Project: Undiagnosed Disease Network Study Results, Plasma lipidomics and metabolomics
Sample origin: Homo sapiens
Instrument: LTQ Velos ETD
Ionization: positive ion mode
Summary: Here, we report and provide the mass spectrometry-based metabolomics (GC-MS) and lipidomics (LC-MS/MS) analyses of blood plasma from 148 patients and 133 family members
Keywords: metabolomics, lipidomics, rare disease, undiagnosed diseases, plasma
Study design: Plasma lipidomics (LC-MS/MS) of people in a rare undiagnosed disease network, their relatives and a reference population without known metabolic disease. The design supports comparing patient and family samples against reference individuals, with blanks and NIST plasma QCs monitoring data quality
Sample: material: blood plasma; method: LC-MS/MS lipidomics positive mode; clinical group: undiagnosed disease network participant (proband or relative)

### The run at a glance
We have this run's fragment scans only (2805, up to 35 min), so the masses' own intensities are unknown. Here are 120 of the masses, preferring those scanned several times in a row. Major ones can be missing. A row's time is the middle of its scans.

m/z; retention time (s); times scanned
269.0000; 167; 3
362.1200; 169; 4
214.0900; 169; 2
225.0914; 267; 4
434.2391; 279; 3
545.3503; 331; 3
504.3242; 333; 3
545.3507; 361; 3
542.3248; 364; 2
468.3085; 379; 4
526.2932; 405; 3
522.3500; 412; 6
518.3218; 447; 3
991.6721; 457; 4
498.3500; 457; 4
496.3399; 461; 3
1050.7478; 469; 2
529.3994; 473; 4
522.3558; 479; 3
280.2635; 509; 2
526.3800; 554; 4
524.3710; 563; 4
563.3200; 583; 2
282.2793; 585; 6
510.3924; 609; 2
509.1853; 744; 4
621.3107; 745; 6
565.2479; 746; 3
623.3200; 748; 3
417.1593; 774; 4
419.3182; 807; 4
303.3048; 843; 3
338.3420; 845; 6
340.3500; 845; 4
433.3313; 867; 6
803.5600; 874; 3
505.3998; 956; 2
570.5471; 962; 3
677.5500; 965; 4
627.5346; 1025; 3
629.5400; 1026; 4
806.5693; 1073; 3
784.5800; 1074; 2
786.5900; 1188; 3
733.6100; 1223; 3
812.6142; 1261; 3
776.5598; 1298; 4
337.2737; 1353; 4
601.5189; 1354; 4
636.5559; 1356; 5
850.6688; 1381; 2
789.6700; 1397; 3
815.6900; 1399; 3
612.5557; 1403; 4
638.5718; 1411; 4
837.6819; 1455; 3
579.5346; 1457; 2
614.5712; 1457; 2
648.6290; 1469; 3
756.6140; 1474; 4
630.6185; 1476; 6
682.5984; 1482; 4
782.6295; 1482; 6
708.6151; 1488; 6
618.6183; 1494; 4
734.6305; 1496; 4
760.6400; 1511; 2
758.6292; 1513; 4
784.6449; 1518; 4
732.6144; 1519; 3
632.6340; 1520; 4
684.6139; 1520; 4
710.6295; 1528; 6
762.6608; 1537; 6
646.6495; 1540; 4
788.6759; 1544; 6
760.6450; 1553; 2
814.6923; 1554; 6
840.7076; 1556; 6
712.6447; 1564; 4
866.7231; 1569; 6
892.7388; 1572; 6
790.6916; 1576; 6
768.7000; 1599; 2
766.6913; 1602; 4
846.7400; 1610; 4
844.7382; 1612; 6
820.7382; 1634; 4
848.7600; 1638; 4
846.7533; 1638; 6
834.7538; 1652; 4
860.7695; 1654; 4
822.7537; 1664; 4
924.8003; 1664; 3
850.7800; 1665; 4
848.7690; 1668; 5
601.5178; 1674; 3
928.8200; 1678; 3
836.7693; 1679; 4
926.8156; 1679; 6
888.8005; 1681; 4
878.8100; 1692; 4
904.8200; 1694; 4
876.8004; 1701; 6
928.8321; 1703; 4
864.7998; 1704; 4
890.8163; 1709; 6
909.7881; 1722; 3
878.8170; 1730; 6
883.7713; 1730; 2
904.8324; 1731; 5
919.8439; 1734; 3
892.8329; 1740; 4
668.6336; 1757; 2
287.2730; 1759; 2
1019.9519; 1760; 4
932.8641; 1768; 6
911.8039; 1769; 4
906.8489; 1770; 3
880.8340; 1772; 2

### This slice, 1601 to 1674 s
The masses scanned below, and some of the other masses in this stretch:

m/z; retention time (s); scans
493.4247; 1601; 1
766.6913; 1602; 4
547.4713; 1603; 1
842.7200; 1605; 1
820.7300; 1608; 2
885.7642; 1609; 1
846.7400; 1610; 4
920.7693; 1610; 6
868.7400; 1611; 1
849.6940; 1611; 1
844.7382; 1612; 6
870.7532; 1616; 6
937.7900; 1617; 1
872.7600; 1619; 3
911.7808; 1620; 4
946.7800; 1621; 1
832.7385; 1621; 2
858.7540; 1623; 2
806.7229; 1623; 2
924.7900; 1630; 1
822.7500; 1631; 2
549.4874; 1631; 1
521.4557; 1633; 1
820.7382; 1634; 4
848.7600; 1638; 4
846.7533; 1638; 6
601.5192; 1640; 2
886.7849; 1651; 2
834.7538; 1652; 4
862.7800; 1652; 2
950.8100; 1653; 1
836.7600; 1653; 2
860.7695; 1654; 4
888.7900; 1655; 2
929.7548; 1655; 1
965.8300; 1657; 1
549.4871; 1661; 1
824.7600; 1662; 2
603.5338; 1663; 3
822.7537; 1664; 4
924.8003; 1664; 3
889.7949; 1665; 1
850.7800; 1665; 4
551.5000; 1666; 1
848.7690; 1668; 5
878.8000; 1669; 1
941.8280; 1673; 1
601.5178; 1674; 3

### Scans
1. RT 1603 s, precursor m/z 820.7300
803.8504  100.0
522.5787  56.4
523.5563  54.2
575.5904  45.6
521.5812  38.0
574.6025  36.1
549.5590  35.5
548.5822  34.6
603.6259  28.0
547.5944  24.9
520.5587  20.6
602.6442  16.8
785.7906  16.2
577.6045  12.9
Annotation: Ion formula probably C51H96NO6+. The selected precursor is its M+2 isotope peak.

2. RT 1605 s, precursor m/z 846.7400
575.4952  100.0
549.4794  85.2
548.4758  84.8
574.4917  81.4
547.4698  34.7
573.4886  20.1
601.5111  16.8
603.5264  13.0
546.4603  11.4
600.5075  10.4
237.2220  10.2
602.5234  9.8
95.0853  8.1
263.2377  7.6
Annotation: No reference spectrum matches. Formula: undetermined. Low-mass fragments fit 95.0853 C7H11+.

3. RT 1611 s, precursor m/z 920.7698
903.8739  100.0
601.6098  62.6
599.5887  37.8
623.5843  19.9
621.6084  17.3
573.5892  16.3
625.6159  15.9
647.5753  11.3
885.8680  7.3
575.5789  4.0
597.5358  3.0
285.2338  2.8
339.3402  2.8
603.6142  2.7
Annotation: Fragment formulas: 647.5753 C45H75O2+, 575.5789 C39H75O2+. Ion formula probably C59H102NO6+.

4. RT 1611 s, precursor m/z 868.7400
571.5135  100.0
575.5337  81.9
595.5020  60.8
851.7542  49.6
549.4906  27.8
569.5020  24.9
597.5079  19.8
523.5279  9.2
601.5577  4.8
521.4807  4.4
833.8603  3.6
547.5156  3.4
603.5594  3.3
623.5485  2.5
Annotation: Ion formula probably C55H98NO6+. Much of the strong signal is not assigned to this ion.

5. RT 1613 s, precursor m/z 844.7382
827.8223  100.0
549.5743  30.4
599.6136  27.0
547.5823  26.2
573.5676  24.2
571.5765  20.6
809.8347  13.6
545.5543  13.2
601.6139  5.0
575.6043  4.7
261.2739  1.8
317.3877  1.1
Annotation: Fragment formulas: 599.6136 C42H79O+, 547.5823 C38H75O+. Ion formula probably C53H98NO6+.

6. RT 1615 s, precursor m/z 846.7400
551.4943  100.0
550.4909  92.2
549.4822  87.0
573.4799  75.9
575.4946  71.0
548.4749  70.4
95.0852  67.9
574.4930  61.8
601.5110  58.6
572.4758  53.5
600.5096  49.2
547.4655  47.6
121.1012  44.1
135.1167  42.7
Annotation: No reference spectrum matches. Formula: undetermined. Low-mass fragments fit 135.1167 C10H15+, 121.1012 C9H13+, 95.0852 C7H11+.

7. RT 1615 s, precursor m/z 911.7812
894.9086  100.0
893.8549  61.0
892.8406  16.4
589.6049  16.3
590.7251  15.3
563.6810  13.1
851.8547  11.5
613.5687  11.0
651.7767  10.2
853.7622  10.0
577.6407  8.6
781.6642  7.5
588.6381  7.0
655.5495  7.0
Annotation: Ion formula probably C57H103N2O6+. Another ion of the same compound would help confirm this.

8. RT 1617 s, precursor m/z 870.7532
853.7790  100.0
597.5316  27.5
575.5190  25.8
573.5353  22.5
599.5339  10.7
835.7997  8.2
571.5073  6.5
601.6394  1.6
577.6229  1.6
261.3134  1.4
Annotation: Composition C55H100NO6+; not identified further. This scan alone may not settle the call. Much of the strong signal is not assigned to this ion.

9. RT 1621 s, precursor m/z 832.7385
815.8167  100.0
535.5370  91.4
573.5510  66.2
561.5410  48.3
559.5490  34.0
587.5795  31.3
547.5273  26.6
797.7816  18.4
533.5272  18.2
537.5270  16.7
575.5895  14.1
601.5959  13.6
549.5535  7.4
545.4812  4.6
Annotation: Ion formula probably C52H98NO6+.

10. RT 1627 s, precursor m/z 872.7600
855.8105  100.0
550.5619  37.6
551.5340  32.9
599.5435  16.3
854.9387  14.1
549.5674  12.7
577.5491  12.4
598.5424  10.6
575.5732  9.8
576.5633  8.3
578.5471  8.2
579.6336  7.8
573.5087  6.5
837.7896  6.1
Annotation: Ion formula probably C55H100NO6+. The selected precursor is its M+2 isotope peak.

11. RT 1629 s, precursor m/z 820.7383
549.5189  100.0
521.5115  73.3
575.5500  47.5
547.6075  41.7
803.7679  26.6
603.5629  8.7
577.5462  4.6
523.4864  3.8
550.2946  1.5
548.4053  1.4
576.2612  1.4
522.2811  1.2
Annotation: Composition C51H98NO6+; not identified further. This scan alone may not settle the call.

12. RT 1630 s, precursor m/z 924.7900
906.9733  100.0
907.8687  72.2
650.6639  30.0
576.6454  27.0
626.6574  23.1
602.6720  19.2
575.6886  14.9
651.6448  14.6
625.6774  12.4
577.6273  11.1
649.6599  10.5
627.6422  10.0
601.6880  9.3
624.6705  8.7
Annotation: Ion formula probably C59H104NO6+. The selected precursor is its M+2 isotope peak.

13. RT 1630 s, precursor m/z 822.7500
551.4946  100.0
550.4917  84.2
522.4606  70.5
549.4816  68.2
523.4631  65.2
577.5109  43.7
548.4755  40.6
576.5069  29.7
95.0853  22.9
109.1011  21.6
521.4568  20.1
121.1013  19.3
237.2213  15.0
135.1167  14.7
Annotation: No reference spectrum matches. Formula: undetermined. Low-mass fragments fit 135.1167 C10H15+, 121.1013 C9H13+, 109.1011 C8H13+, 95.0853 C7H11+.

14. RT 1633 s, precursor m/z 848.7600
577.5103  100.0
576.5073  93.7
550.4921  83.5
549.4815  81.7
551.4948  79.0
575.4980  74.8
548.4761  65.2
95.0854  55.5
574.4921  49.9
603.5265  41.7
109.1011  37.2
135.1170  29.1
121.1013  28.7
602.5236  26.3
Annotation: Composition C53H100NO6+; not identified further. The selected precursor is its M+2 isotope peak.

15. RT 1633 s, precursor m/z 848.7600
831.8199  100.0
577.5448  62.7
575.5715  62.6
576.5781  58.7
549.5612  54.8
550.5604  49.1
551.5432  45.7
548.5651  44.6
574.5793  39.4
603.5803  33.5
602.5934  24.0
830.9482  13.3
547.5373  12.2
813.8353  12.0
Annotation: Ion formula probably C53H100NO6+. The selected precursor is its M+2 isotope peak.

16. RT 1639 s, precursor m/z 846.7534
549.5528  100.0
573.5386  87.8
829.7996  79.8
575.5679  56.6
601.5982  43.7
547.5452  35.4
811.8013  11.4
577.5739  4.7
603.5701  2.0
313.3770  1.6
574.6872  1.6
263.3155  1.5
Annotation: Composition C53H100NO6+; not identified further. This scan alone may not settle the call.

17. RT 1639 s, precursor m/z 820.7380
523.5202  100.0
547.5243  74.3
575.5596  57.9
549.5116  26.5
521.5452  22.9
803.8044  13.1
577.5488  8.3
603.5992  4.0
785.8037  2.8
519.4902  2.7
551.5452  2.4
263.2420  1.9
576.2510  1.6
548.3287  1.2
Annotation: Composition C51H98NO6+; not identified further. This scan alone may not settle the call.

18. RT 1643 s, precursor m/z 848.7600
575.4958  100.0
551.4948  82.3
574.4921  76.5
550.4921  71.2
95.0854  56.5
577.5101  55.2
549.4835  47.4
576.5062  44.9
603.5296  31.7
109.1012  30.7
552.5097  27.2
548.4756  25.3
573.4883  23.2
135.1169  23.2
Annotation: Composition C53H100NO6+; not identified further. The selected precursor is its M+2 isotope peak.

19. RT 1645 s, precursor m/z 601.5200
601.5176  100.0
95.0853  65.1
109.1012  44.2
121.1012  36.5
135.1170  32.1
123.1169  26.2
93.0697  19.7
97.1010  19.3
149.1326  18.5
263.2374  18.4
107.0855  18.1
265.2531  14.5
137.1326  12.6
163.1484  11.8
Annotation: Assigned ions: 109.1012 C8H13+, 95.0853 C7H11+. C39H69O4+; most likely C39H70O5 as [M+H-H2O]+. No structure assigned. Estimated probability 0.84.

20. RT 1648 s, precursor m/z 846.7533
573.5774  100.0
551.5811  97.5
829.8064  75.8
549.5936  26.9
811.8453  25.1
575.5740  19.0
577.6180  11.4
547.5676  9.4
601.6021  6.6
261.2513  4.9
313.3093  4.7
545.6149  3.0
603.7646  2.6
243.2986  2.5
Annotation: Composition C53H100NO6+; not identified further. This scan alone may not settle the call.

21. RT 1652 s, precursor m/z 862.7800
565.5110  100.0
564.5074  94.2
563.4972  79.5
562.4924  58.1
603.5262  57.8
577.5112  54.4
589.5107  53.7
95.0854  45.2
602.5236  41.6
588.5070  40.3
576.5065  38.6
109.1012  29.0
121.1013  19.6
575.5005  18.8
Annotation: Ion formula probably C54H102NO6+. The selected precursor is its M+2 isotope peak.

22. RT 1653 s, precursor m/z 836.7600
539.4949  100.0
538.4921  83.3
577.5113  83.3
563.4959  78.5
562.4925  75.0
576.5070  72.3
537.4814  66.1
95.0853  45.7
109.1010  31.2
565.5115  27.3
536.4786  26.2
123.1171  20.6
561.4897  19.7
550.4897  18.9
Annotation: Ion formula probably C52H100NO6+. The selected precursor is its M+2 isotope peak.

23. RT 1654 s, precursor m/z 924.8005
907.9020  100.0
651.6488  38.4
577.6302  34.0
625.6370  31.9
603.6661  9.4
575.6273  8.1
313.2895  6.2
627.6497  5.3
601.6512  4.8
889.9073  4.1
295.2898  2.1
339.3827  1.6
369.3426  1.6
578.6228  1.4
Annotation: Ion formula probably C59H106NO6+.

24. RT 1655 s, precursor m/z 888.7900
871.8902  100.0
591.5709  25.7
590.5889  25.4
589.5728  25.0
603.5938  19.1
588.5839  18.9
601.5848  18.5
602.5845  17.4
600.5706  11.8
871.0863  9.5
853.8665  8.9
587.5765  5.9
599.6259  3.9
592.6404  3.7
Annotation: Ion formula probably C56H104NO6+. The selected precursor is its M+2 isotope peak.

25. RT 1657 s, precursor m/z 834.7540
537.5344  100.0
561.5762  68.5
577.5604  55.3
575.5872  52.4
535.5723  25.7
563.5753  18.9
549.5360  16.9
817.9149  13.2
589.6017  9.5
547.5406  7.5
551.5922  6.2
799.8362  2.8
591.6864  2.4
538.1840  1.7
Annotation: Ion formula probably C52H100NO6+.

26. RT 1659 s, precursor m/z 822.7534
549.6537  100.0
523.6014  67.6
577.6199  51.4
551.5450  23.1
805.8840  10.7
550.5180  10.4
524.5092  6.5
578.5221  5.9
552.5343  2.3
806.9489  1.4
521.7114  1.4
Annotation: Ion formula probably C51H100NO6+.

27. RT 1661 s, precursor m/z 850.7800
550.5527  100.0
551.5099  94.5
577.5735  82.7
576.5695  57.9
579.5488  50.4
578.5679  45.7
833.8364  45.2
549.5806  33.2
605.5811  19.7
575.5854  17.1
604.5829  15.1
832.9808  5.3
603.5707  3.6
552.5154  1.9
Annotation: Ion formula probably C53H102NO6+. The selected precursor is its M+2 isotope peak.

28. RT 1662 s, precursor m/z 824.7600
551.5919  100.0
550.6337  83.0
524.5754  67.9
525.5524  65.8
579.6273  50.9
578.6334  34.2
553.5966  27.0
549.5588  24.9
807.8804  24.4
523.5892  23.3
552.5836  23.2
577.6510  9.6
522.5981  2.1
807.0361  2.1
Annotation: Ion formula probably C51H100NO6+. The selected precursor is its M+2 isotope peak.

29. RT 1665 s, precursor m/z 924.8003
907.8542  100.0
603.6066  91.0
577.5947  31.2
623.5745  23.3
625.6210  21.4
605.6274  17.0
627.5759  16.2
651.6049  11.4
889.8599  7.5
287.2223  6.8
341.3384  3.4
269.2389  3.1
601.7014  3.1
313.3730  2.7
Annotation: Composition C59H106NO6+; not identified further. This scan alone may not settle the call.

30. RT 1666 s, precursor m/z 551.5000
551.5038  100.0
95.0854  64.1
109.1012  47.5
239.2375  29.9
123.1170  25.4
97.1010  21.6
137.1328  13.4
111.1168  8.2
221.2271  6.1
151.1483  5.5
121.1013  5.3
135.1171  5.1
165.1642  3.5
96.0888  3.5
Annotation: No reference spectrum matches. Formula: undetermined. Low-mass fragments fit 137.1328 C10H17+, 123.1170 C9H15+, 109.1012 C8H13+, 97.1010 C7H13+, 95.0854 C7H11+.

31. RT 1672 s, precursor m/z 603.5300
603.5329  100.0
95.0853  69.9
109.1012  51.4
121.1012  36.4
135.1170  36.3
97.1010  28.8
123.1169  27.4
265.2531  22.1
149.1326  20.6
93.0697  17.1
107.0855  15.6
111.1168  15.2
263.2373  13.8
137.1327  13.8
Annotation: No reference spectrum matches. Formula: undetermined. Low-mass fragments fit 135.1170 C10H15+, 121.1012 C9H13+, 109.1012 C8H13+, 97.1010 C7H13+, 95.0853 C7H11+.

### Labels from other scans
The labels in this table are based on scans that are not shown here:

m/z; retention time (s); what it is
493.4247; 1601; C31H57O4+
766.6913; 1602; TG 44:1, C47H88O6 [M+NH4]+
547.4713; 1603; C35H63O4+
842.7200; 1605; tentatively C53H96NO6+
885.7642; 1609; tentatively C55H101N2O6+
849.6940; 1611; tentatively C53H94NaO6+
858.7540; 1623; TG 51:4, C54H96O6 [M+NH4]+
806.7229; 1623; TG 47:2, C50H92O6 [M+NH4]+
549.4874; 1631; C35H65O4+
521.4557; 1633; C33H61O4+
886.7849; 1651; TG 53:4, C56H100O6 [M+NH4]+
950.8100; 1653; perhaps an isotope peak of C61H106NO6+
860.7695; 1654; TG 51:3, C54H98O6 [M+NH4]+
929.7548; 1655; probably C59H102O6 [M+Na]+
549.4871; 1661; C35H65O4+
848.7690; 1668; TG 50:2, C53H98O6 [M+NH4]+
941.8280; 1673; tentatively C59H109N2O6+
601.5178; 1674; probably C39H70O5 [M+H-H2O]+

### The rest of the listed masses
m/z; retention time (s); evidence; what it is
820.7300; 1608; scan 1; perhaps an isotope peak of C51H96NO6+
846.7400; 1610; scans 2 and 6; unassigned
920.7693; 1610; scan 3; tentatively C59H102NO6+
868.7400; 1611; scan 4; tentatively C55H98NO6+ (the spectrum may be mixed)
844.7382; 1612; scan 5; tentatively C53H98NO6+
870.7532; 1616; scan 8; probably C55H100NO6+ (the spectrum may be mixed)
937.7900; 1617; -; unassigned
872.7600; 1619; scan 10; perhaps an isotope peak of C55H100NO6+
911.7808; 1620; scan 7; tentatively C57H103N2O6+
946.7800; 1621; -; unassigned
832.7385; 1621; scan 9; tentatively C52H98NO6+
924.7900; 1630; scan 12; perhaps an isotope peak of C59H104NO6+
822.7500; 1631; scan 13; unassigned
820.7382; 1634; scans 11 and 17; probably C51H98NO6+
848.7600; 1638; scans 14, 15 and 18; perhaps an isotope peak of C53H100NO6+
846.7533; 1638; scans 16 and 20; probably C53H100NO6+
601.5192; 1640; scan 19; probably C39H70O5 [M+H-H2O]+
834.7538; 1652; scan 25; tentatively C52H100NO6+
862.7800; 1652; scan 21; perhaps an isotope peak of C54H102NO6+
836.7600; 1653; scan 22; perhaps an isotope peak of C52H100NO6+
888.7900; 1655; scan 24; perhaps an isotope peak of C56H104NO6+
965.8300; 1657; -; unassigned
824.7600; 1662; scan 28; perhaps an isotope peak of C51H100NO6+
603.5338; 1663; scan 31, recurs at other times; unassigned (perhaps background, or a peak's tail)
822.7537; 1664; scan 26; tentatively C51H100NO6+
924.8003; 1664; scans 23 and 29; tentatively C59H106NO6+
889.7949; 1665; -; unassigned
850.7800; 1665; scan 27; perhaps an isotope peak of C53H102NO6+
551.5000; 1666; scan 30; unassigned
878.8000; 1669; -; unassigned